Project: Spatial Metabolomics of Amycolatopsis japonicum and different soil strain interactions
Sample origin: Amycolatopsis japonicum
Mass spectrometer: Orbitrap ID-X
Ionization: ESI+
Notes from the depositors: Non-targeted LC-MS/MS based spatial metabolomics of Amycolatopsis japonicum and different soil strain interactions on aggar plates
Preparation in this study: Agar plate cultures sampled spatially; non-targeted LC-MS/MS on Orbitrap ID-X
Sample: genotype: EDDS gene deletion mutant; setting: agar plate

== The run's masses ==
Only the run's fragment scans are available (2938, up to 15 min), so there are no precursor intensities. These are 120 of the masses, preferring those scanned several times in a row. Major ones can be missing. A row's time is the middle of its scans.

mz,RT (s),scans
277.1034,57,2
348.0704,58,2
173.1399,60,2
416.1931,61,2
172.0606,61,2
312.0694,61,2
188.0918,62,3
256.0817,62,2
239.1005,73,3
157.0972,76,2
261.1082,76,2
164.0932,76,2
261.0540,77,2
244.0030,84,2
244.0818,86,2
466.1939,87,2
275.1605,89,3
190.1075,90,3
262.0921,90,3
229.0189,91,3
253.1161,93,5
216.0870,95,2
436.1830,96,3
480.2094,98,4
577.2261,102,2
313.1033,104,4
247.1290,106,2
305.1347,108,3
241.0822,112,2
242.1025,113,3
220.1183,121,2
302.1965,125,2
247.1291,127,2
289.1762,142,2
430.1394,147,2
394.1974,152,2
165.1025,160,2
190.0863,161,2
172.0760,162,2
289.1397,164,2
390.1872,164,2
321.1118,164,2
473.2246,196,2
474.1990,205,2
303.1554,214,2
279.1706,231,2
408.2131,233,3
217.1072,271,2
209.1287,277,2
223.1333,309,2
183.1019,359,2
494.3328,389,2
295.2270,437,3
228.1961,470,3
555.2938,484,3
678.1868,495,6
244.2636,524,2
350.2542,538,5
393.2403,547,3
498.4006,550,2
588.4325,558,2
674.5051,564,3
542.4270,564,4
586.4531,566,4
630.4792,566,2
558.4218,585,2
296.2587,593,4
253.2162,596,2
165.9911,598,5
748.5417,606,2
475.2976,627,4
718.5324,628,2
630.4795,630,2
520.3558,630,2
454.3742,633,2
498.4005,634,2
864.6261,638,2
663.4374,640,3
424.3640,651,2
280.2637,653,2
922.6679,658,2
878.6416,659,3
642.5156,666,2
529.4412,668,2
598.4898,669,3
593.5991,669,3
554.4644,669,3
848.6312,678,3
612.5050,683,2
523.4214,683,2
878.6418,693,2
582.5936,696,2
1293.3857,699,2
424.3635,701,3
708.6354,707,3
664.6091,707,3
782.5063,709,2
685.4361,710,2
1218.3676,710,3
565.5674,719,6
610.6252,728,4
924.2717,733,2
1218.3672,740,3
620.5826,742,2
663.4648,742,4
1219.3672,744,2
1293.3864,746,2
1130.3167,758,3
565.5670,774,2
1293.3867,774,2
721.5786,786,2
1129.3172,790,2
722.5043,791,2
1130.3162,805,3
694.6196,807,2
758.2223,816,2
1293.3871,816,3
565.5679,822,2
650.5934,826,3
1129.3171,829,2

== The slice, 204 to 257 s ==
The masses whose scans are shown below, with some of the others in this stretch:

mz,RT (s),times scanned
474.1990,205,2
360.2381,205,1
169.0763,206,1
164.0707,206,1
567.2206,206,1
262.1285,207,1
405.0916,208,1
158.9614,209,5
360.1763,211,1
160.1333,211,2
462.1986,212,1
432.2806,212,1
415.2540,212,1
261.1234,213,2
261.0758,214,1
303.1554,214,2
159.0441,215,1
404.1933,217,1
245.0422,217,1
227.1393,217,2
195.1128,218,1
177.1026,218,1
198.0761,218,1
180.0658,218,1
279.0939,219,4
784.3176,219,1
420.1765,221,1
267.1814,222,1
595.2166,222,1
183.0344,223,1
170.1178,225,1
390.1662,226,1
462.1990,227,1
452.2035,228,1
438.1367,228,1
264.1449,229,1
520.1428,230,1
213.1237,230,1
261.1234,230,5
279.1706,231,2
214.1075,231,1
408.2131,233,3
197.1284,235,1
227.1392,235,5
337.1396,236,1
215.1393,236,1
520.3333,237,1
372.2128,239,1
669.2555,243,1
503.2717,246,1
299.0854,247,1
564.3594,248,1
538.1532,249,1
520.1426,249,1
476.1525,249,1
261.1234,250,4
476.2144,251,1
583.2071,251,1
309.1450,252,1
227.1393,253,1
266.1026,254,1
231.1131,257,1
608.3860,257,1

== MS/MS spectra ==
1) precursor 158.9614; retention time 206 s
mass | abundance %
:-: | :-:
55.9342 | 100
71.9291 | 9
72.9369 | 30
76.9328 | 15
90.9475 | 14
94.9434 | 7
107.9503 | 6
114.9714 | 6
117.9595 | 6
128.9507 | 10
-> Reads as salt cluster ion.

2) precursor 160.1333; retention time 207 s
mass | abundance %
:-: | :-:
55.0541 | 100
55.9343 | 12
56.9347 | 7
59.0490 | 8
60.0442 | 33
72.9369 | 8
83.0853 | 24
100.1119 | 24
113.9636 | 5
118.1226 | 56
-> Assigned ions: 118.1226 C6H16NO+, 55.0541 C4H7+. Ion formula C8H18NO2+; adduct and structure open.

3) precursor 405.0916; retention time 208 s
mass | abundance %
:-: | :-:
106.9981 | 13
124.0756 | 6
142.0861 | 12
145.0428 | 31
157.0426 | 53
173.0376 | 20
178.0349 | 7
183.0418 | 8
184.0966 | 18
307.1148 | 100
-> Precursor loses H3PO4 to 307.1148. Fragment formulas: 307.1148 C12H23N2O3S2+, 173.0376 C6H9N2O2S+, 157.0426 C6H9N2OS+, 145.0428 C5H9N2OS+. [M+H]+ of C12H25N2O7PS2, probably CSSCCNC(=O)CCNC(=O)C(O)C(C)(C)COP(=O)(O)O.
Structure candidates for C12H25N2O7PS2 [M+H]+, most likely first: CSSCCNC(=O)CCNC(=O)C(O)C(C)(C)COP(=O)(O)O: 0.74 | other: 0.26

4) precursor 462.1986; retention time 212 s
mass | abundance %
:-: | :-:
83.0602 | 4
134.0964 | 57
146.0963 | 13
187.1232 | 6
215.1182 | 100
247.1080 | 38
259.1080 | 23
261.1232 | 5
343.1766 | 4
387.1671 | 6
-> By mass alone: 146.0963 C10H12N+, 134.0964 C9H12N+. No confident formula. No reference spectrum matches.

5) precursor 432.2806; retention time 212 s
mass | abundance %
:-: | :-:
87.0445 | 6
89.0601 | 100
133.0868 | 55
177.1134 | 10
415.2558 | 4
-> Assigned ions: 133.0868 C6H13O3+, 89.0601 C4H9O2+, 87.0445 C4H7O2+. [M+NH4]+ of C18H38O10, probably Nonaethylene glycol, OCCOCCOCCOCCOCCOCCOCCOCCOCCO. Class: Organooxygen compounds.
Structure candidates for C18H38O10 [M+NH4]+, most likely first: Nonaethylene glycol, OCCOCCOCCOCCOCCOCCOCCOCCOCCO: 0.88 | other: 0.12

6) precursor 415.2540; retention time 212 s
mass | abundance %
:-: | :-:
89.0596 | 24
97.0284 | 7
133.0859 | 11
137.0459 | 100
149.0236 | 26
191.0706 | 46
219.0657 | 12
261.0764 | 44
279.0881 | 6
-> Comes out with scan 5, and together they fit one molecule, C18H38O10, as [M+NH4]+ there and [M+H]+ here. The ion is then C18H39O10+.

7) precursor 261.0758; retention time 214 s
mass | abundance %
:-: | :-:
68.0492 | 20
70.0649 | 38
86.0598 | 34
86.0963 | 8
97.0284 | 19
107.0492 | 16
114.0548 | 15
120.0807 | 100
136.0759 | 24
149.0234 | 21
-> By mass alone: 107.0492 C7H7O+, 97.0284 C5H5O2+, 86.0598 C4H8NO+, 70.0649 C4H8N+, 68.0492 C4H6N+. Often a marker: 70.0649 (proline immonium); isomers are possible. No confident formula. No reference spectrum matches.

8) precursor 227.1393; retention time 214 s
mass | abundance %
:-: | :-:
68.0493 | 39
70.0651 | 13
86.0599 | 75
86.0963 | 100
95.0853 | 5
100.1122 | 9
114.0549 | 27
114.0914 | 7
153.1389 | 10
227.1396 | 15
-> Characteristic ions: 86.0963 leucine/isoleucine immonium. C11H18N2O3, [M+H]+: cyclo(L-Leu-L-4-Hyp) or an isomer (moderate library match). CC(C)CC1NC(=O)C2CC(O)CN2C1=O. Compound class: Carboxylic acids and derivatives.

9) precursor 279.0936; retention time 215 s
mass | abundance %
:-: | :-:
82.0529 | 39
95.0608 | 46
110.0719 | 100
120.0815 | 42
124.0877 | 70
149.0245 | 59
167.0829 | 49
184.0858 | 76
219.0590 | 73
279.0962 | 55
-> By mass alone: 95.0608 C5H7N2+. No confident formula. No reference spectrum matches.

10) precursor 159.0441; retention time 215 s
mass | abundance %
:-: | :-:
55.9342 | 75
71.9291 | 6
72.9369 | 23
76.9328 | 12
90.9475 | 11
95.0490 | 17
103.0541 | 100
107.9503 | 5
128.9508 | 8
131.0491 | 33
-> Precursor loses CO to 131.0491. Fragment formulas: 131.0491 C9H7O+, 103.0541 C8H7+. Ion C10H7O2+, likely [M+H]+ of C10H6O2; structure open.

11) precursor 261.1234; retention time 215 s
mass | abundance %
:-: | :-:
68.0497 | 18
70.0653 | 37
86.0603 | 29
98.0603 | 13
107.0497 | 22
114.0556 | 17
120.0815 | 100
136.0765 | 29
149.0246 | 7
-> Peaks explained: 136.0765 C8H10NO+, 120.0815 C8H10N+, 70.0653 C4H8N+. Ion C14H17N2O3+, likely [M+H]+ of C14H16N2O3; structure open. Class: Carboxylic acids and derivatives.

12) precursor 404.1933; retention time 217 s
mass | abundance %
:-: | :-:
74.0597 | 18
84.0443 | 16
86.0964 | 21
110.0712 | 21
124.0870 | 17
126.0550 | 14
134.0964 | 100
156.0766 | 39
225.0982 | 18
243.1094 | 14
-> Fragments: 156.0766 C6H10N3O2+, 134.0964 C9H12N+, 110.0712 C5H8N3+, 86.0964 C5H12N+. Tentatively CNC(Cc1ccccc1)C(=O)NC(CNC(Cc1c[nH]cn1)C(=O)O)C(=O)O or a related isomer (C19H25N5O5, [M+H]+).

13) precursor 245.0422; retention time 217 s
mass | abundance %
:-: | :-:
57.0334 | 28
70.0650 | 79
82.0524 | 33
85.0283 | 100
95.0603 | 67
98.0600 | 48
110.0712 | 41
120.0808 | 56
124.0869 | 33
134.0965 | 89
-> By mass alone: 110.0712 C5H8N3+, 98.0600 C5H8NO+, 95.0603 C5H7N2+, 85.0283 C4H5O2+, 70.0650 C4H8N+. Often a marker: 110.0712 (histidine immonium), 70.0650 (proline immonium); isomers are possible. Ranked ion formulas (unconfirmed): C9H13N2O2S2+ 0.13. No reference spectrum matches.

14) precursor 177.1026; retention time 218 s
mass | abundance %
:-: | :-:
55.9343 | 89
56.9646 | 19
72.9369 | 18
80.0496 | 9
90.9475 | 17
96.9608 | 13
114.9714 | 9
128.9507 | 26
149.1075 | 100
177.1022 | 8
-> Precursor loses CO to 149.1075. Fragments: 149.1075 C9H13N2+, 80.0496 C5H6N+. Tentative composition C10H13N2O+. Some main peaks are unassigned, so the spectrum may be mixed.

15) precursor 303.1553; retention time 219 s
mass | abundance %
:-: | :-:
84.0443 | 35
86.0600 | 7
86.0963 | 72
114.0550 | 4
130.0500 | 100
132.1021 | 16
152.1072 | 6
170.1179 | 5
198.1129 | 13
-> Peaks explained: 130.0500 C5H8NO3+, 86.0963 C5H12N+. Ion C13H23N2O6+, likely [M+H]+ of C13H22N2O6; structure open.
Structure candidates for C13H22N2O6 [M+H]+, most likely first: CC(=O)NC(CCC(=O)NC(CC(C)C)C(=O)O)C(=O)O (in silico): 0.19 | other: 0.81

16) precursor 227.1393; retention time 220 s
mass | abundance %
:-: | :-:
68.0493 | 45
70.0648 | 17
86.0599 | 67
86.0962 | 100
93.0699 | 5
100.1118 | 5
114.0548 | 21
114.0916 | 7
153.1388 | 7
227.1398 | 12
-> Fragment formulas: 114.0548 C5H8NO2+, 86.0962 C5H12N+, 86.0599 C4H8NO+, 68.0493 C4H6N+. C11H18N2O3, [M+H]+: cyclo(L-Leu-L-4-Hyp) or an isomer (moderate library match). CC(C)CC1NC(=O)C2CC(O)CN2C1=O. Compound class: Organic acids and derivatives > Carboxylic acids and derivatives.

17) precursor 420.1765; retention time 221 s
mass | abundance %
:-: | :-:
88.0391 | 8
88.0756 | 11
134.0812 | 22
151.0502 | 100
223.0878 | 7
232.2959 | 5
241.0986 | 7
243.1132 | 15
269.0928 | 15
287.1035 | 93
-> By mass alone: 134.0812 C5H12NO3+, 88.0756 C4H10NO+, 88.0391 C3H6NO2+. No confident formula. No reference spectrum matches.

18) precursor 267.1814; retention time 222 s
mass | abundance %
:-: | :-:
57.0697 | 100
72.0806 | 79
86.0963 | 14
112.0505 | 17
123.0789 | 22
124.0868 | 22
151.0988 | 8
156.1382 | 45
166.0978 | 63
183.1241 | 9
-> Peaks explained: 166.0978 C8H12N3O+, 72.0806 C4H10N+, 57.0697 C4H9+. Tentative composition C13H23N4O2+.

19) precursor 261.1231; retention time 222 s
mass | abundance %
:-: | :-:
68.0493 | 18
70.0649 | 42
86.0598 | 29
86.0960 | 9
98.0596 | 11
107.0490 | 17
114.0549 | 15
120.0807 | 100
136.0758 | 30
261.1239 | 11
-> Fragments: 136.0758 C8H10NO+, 120.0807 C8H10N+, 107.0490 C7H7O+, 86.0598 C4H8NO+, 70.0649 C4H8N+, 68.0493 C4H6N+. Ion C14H17N2O3+, likely [M+H]+ of C14H16N2O3; structure open. Class: Carboxylic acids and derivatives.

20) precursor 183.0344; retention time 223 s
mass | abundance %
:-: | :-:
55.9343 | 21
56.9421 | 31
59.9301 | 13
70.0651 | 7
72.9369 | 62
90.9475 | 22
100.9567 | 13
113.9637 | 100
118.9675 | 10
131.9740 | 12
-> Reads as inorganic or metal-containing ion.

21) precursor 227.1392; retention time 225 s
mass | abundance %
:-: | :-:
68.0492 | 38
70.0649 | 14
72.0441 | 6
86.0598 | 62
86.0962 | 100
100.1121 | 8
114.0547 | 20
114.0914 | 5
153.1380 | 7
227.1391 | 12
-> Diagnostic: 86.0962 leucine/isoleucine immonium. Tentative: cyclo(L-Leu-L-4-Hyp) (C11H18N2O3, [M+H]+), CC(C)CC1NC(=O)C2CC(O)CN2C1=O, or a close isomer.

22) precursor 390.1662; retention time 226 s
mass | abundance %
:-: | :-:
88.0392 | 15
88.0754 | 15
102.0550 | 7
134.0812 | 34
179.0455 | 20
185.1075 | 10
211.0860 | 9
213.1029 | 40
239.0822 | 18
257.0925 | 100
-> By mass alone: 134.0812 C5H12NO3+, 102.0550 C4H8NO2+, 88.0754 C4H10NO+, 88.0392 C3H6NO2+. No confident formula. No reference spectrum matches.

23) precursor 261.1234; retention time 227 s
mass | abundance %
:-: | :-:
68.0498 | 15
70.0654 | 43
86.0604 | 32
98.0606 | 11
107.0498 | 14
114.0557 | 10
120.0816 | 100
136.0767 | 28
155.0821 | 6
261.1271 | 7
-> Fragments: 120.0816 C8H10N+, 86.0604 C4H8NO+, 70.0654 C4H8N+. Ion C14H17N2O3+, likely [M+H]+ of C14H16N2O3; structure open. Class: Carboxylic acids and derivatives.

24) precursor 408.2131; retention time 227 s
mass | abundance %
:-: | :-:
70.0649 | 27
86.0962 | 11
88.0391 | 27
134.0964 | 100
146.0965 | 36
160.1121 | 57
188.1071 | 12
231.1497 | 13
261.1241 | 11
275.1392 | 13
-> Ion C20H30N3O6+, likely [M+H]+ of C20H29N3O6; structure open. Class: Carboxylic acids and derivatives. This scan alone may not settle the call.
Structure candidates for C20H29N3O6 [M+H]+, most likely first: CC(C)CC(NC(=O)CCC(NC(=O)C(N)Cc1ccccc1)C(=O)O)C(=O)O (in silico): 0.13 | other: 0.87

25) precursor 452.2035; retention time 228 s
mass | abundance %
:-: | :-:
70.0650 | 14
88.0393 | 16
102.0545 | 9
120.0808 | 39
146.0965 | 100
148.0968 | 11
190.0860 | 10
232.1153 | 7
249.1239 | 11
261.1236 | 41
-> Precursor loses C8H13NO5 to 249.1239. Tentative composition C21H30N3O8+. This ion alone may not settle the call.

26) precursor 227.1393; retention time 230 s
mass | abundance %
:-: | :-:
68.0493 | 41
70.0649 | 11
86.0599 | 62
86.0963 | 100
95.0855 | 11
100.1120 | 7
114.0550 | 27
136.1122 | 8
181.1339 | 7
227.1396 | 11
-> Fragments: 86.0963 C5H12N+, 86.0599 C4H8NO+, 68.0493 C4H6N+. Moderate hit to cyclo(L-Leu-L-4-Hyp), O=C1C(CC(C)C)NC(=O)C2CC(O)CN12; C11H18N2O3 as [M+H]+. The formula is firmer than the structure.

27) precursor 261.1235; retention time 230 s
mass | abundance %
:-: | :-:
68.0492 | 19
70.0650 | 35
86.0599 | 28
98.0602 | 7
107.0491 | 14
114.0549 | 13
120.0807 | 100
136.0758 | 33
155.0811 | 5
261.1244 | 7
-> Peaks explained: 120.0807 C8H10N+, 70.0650 C4H8N+. Ion formula C14H17N2O3+; adduct and structure open. Class: Carboxylic acids and derivatives.

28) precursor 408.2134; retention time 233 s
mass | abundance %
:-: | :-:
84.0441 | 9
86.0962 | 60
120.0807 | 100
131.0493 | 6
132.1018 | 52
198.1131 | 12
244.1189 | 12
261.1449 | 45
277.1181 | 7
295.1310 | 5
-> Assigned ions: 261.1449 C11H21N2O5+, 198.1131 C10H16NO3+, 132.1018 C6H14NO2+, 120.0807 C8H10N+, 86.0962 C5H12N+, 84.0441 C4H6NO+. Ion C20H30N3O6+, likely [M+H]+ of C20H29N3O6; structure open. Class: Carboxylic acids and derivatives.
Structure candidates for C20H29N3O6 [M+H]+, most likely first: CC(C)CC(NC(=O)CCC(NC(=O)C(N)Cc1ccccc1)C(=O)O)C(=O)O (in silico): 0.16 | other: 0.84

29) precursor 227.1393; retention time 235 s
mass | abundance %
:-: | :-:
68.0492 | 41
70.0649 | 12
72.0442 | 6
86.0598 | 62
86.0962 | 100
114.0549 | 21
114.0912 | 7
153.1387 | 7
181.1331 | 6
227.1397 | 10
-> Assigned product ions: 86.0962 C5H12N+, 86.0598 C4H8NO+. [M+H]+ of C11H18N2O3. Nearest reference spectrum cyclo(L-Leu-L-4-Hyp), CC(C)CC1NC(=O)C2CC(O)CN2C1=O; the fit is partial, so an isomer is as likely. Class: Organic acids and derivatives / Carboxylic acids and derivatives.

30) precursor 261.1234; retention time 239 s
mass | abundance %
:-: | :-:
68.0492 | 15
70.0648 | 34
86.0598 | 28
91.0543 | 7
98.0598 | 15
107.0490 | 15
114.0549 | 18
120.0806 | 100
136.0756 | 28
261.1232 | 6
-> Ion formula C14H17N2O3+; adduct and structure open. Class: Carboxylic acids and derivatives.

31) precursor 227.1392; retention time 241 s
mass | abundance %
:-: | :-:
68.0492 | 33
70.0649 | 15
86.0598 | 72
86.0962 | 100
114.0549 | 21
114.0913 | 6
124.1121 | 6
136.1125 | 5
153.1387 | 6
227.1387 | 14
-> Assigned ions: 114.0549 C5H8NO2+, 86.0962 C5H12N+, 86.0598 C4H8NO+, 68.0492 C4H6N+. [M+H]+ of C11H18N2O3. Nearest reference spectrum cyclo(L-Leu-L-4-Hyp), CC(C)CC1NC(=O)C2CC(O)CN2C1=O; the fit is partial, so an isomer is as likely.

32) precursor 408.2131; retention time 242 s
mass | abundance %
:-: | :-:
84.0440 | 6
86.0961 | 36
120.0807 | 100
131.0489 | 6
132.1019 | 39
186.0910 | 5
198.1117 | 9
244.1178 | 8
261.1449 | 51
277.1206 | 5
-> Fragment formulas: 261.1449 C11H21N2O5+, 244.1178 C11H18NO5+, 198.1117 C10H16NO3+, 132.1019 C6H14NO2+, 120.0807 C8H10N+, 86.0961 C5H12N+. Ion C20H30N3O6+, likely [M+H]+ of C20H29N3O6; structure open. Class: Carboxylic acids and derivatives.
Structure candidates for C20H29N3O6 [M+H]+, most likely first: CC(C)CC(NC(=O)CCC(NC(=O)C(N)Cc1ccccc1)C(=O)O)C(=O)O (in silico): 0.16 | other: 0.84

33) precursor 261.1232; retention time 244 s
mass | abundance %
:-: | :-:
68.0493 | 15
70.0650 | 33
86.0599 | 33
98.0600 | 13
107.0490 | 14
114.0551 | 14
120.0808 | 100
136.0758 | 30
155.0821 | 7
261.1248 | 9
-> Fragments: 120.0808 C8H10N+, 86.0599 C4H8NO+, 70.0650 C4H8N+. Ion C14H17N2O3+, likely [M+H]+ of C14H16N2O3; structure open.

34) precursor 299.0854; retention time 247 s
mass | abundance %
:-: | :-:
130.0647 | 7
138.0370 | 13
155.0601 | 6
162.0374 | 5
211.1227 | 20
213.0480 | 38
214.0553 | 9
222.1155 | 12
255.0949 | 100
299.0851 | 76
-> Precursor loses CO2 to 255.0949. Peaks explained: 255.0949 C15H15N2S+, 213.0480 C12H9N2S+, 211.1227 C14H15N2+. Tentative composition C16H15N2O2S+.

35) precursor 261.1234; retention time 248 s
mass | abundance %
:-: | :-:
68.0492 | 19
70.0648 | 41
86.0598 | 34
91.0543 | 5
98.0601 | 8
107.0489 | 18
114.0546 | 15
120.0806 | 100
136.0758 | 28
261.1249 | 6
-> Assigned ions: 120.0806 C8H10N+, 70.0648 C4H8N+. Ion formula C14H17N2O3+; adduct and structure open. Class: Carboxylic acids and derivatives.

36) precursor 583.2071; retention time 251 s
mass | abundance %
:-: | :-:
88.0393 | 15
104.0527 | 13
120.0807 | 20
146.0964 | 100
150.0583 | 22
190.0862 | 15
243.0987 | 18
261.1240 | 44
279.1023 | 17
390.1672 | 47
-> By mass alone: 146.0964 C10H12N+, 120.0807 C8H10N+, 88.0393 C3H6NO2+. Often a marker: 120.0807 (phenylalanine immonium); isomers are possible. No confident formula. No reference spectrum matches.

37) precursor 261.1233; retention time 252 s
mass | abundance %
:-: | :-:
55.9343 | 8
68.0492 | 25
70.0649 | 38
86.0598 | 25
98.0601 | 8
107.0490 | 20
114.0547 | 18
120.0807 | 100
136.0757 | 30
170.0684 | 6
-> Ion formula C14H17N2O3+; adduct and structure open. Class: Carboxylic acids and derivatives.

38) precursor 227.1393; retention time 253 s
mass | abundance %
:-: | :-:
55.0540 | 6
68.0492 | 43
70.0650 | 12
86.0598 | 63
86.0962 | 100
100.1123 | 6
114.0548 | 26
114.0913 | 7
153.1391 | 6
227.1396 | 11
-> Marker ions: 86.0962 leucine/isoleucine immonium. Level 3: C11H18N2O3 | [M+H]+ | cyclo(L-Leu-L-4-Hyp) or isomer | CC(C)CC1NC(=O)C2CC(O)CN2C1=O

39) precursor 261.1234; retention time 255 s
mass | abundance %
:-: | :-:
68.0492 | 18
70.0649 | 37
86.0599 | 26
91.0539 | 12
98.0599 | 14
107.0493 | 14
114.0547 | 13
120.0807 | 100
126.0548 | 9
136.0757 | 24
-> Assigned ions: 120.0807 C8H10N+, 70.0649 C4H8N+. Ion formula C14H17N2O3+; adduct and structure open.

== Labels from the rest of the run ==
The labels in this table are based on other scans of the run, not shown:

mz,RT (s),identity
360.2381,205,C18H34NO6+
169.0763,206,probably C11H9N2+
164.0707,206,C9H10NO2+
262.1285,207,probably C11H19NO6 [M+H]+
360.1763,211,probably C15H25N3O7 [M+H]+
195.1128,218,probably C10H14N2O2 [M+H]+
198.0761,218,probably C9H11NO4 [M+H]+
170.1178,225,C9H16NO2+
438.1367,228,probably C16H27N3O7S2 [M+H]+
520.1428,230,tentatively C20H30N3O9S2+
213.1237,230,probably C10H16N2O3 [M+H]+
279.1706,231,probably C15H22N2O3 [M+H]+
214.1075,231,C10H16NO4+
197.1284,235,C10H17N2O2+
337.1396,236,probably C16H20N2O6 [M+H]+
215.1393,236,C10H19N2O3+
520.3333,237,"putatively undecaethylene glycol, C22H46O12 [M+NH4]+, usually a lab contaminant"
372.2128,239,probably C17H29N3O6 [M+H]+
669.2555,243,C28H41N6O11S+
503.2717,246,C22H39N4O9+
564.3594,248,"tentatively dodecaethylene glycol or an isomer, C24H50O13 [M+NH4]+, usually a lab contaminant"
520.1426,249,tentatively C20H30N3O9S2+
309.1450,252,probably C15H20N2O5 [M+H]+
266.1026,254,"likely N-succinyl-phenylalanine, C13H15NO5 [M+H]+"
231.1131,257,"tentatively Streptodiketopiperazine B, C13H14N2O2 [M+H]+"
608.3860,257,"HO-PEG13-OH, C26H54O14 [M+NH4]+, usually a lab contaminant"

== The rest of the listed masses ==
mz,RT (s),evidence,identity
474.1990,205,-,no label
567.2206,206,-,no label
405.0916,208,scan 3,"likely CSSCCNC(=O)CCNC(=O)C(O)C(C)(C)COP(=O)(O)O, C12H25N2O7PS2 [M+H]+"
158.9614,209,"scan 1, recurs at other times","probably a salt cluster ion (perhaps background, or a peak's tail)"
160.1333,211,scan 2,C8H18NO2+
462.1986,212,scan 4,no label
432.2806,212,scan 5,"likely Nonaethylene glycol, C18H38O10 [M+NH4]+, usually a lab contaminant"
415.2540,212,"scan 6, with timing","probably [M+H]+ of the molecule that gives 432.2806 (likely Nonaethylene glycol), usually a lab contaminant"
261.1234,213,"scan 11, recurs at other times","probably C14H16N2O3 [M+H]+ (perhaps background, or a peak's tail)"
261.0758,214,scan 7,no label
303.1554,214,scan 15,probably C13H22N2O6 [M+H]+
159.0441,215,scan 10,probably C10H6O2 [M+H]+
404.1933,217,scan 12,"tentatively CNC(Cc1ccccc1)C(=O)NC(CNC(Cc1c[nH]cn1)C(=O)O)C(=O)O or an isomer, C19H25N5O5 [M+H]+"
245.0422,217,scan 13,no label
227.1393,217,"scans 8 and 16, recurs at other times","tentatively cyclo(L-Leu-L-4-Hyp) or an isomer, C11H18N2O3 [M+H]+ (perhaps background, or a peak's tail)"
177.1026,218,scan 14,tentatively C10H13N2O+ (the spectrum may be mixed)
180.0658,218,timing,probably [M+H-H2O]+ of the molecule that gives 198.0761 (C9H11NO4)
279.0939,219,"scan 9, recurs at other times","no label (perhaps background, or a peak's tail)"
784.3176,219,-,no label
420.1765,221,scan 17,no label
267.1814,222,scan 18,tentatively C13H23N4O2+
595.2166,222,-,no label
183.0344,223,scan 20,probably an inorganic or metal-containing ion
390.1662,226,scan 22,no label
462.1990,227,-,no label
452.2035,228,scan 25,tentatively C21H30N3O8+
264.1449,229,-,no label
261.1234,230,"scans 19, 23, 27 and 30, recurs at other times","probably C14H16N2O3 [M+H]+ (perhaps background, or a peak's tail)"
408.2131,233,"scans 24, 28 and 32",probably C20H29N3O6 [M+H]+
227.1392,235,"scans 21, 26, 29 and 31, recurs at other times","tentatively cyclo(L-Leu-L-4-Hyp) or an isomer, C11H18N2O3 [M+H]+ (perhaps background, or a peak's tail)"
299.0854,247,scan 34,tentatively C16H15N2O2S+
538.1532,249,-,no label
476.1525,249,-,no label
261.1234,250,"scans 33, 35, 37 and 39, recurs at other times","probably C14H16N2O3 [M+H]+ (perhaps background, or a peak's tail)"
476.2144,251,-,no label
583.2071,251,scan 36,no label
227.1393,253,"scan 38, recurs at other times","tentatively cyclo(L-Leu-L-4-Hyp) or an isomer, C11H18N2O3 [M+H]+ (perhaps background, or a peak's tail)"

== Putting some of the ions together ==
- At 212 s, 2 masses probably come from one molecule, likely Nonaethylene glycol (C18H38O10), usually a lab contaminant: 432.2806 [M+NH4]+ and 415.2540 [M+H]+.
- At 218 s, 2 masses probably come from one molecule, C9H11NO4: 198.0761 [M+H]+ and 180.0658 [M+H-H2O]+.